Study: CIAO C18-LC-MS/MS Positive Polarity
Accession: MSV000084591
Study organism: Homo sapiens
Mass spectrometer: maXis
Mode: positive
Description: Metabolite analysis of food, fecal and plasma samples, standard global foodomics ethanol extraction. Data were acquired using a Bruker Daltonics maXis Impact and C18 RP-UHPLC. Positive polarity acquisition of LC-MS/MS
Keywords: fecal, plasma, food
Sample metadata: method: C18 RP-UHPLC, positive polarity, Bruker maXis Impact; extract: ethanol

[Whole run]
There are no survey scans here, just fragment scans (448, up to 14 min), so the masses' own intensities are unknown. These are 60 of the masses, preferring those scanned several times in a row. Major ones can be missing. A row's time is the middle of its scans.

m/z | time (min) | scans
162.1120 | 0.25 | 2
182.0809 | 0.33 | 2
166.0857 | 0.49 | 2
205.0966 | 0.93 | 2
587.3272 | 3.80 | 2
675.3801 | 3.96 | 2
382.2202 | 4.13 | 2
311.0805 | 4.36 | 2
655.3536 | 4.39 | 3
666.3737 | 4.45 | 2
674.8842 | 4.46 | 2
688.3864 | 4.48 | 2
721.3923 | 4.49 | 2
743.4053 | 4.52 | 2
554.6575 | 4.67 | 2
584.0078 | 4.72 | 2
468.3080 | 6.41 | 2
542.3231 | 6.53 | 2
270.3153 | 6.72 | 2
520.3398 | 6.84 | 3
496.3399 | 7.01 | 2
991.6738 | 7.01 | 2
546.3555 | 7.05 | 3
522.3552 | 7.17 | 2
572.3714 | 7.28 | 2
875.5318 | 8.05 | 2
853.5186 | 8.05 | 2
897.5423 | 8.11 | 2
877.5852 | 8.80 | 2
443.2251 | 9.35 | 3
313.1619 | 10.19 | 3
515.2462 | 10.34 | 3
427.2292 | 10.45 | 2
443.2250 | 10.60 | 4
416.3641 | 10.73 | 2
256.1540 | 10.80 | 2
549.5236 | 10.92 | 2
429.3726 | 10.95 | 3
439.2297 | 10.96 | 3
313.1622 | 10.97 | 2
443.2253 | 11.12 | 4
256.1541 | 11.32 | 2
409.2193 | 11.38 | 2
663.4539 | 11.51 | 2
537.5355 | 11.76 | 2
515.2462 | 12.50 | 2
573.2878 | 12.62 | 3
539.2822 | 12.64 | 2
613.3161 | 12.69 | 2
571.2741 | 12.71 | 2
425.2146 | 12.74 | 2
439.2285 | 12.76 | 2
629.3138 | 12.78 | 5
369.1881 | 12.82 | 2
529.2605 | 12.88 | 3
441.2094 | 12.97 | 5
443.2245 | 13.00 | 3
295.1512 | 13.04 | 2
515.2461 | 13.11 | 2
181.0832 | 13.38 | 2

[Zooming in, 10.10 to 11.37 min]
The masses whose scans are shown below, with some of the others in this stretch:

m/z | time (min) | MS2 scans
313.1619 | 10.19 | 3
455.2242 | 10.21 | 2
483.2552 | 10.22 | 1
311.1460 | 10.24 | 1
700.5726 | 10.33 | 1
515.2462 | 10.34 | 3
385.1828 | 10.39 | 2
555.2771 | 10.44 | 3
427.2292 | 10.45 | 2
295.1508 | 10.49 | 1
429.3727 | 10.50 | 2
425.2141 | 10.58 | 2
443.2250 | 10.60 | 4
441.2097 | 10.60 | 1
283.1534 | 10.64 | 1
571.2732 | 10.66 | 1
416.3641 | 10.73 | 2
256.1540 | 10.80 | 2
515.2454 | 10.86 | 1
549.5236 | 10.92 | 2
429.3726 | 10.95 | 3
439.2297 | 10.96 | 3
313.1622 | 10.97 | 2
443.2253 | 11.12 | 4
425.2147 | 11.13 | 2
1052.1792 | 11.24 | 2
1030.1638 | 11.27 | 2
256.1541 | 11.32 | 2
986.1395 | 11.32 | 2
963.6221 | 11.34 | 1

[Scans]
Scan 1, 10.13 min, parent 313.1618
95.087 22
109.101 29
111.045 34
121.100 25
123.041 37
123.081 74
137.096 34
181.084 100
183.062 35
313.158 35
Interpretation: Best ion formula, uncertain: C14H26NaO6+. The call may need more than this one scan. Confidence 0.62.
Fragment ions:
  109.101 C8H13+
  111.045 C6H7O2+
  121.100 C9H13+
  137.096 C9H13O+
  183.062 C7H12NaO4+
  313.158 precursor

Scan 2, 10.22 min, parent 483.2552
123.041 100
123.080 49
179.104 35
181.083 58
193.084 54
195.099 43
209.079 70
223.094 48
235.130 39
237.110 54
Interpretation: Formula: undetermined. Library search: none.

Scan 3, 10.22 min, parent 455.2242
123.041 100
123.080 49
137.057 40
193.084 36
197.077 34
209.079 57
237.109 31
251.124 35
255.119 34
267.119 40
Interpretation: Likely formula C21H36O9 ([M+Na]+, ion C21H36NaO9+). A better scan would help confirm this. Confidence 0.83.
Fragment ions:
  193.084 C9H14NaO3+
  251.124 C12H20NaO4+
  267.119 C12H20NaO5+

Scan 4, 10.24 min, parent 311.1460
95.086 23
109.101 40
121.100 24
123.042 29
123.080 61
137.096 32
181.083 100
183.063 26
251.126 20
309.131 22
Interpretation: Best ion formula, uncertain: C14H24NaO6+. The call may need more than this one scan. Confidence 0.69.
Fragment ions:
  95.086 C7H11+
  109.101 C8H13+
  121.100 C9H13+
  137.096 C9H13O+
  183.063 C7H12NaO4+

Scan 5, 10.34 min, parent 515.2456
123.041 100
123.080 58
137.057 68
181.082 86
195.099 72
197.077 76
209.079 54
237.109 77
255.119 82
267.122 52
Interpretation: Best ion formula, uncertain: C21H35N6O9+. The call may need more than this one scan. Confidence 0.74.
Fragment ions:
  267.122 C14H19O5+

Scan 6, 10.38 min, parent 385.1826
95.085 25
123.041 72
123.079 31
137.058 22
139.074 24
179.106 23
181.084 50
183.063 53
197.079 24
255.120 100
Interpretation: Best ion formula, uncertain: C17H30NaO8+. A better scan would help confirm this. Confidence 0.72.
Fragment ions:
  95.085 C7H11+
  139.074 C8H11O2+
  179.106 C11H15O2+
  183.063 C7H12NaO4+

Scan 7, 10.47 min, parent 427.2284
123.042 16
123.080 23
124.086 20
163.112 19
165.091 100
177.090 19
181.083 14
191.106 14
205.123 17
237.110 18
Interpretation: Low-mass fragments fit 124.086 C6H10N3+. Formula: undetermined. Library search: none.

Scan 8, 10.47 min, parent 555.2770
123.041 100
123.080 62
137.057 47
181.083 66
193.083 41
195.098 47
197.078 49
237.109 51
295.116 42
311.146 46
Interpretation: Tentative formulas, best first: C26H44NaO11+, score 0.17. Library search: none.

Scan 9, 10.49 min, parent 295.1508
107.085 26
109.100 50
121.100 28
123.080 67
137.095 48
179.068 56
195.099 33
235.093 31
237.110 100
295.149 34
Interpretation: Best ion formula, uncertain: C14H24NaO5+. A better scan would help confirm this. Confidence 0.75.
Candidates for C14H24O5 [M+Na]+, with the chance of each:
  1,2-bis[(4S)-2,2-dimethyl-1,3-dioxolan-4-yl]but-3-en-2-ol, C=CC(O)(CC1COC(C)(C)O1)C1COC(C)(C)O1, p=10%
  something else, p=90%
Fragment ions:
  107.085 C8H11+
  109.100 C8H13+
  121.100 C9H13+
  235.093 C11H16NaO4+
  295.149 precursor

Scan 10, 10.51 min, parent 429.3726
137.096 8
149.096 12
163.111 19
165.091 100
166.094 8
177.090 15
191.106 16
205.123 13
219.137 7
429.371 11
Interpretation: Best ion formula, uncertain: C29H49O2+. Confidence 0.58.
Fragment ions:
  137.096 C9H13O+
  149.096 C10H13O+
  163.111 C11H15O+
  165.091 C10H13O2+
  177.090 C11H13O2+
  191.106 C12H15O2+
  219.137 C14H19O2+
  429.371 precursor

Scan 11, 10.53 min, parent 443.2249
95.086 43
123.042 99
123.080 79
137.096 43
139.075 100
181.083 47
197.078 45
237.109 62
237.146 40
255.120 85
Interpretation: Best ion formula, uncertain: C20H36NaO9+. A better scan would help confirm this. Confidence 0.72.
Fragment ions:
  137.096 C9H13O+
  139.075 C8H11O2+
  237.146 C12H22NaO3+

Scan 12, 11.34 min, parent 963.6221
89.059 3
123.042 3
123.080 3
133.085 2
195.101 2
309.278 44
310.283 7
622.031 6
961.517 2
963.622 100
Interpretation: Low-mass fragments fit 89.059 C4H9O2+. Formula: undetermined. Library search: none.

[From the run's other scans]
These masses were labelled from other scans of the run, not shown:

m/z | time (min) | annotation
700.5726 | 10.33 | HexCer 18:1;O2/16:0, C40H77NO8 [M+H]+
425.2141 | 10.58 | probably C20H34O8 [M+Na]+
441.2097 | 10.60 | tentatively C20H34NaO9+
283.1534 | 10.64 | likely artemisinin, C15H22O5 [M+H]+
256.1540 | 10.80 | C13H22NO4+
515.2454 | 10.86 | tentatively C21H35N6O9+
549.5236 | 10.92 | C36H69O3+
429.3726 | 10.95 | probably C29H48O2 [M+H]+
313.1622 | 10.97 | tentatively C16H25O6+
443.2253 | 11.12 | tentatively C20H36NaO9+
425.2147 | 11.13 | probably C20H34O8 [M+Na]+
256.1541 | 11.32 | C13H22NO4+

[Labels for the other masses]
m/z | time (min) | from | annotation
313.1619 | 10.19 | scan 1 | tentatively C14H26NaO6+
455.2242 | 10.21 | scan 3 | probably C21H36O9 [M+Na]+
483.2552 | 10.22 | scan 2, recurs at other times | unknown (perhaps background, or a peak's tail)
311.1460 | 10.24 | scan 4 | tentatively C14H24NaO6+
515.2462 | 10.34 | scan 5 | tentatively C21H35N6O9+
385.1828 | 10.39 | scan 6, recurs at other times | tentatively C17H30NaO8+ (perhaps background, or a peak's tail)
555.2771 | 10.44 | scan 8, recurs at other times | unknown (perhaps background, or a peak's tail)
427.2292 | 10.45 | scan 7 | unknown
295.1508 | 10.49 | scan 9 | tentatively C14H24NaO5+
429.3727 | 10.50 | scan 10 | tentatively C29H49O2+
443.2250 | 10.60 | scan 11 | tentatively C20H36NaO9+
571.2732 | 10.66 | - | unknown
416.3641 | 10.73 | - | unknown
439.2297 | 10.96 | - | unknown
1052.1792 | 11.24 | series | likely an ethoxylated polymer, in a series 44.026 Da apart in neutral mass
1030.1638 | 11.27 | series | likely an ethoxylated polymer, in a series 44.026 Da apart in neutral mass
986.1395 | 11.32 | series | likely an ethoxylated polymer, in a series 44.026 Da apart in neutral mass
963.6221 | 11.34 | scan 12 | unknown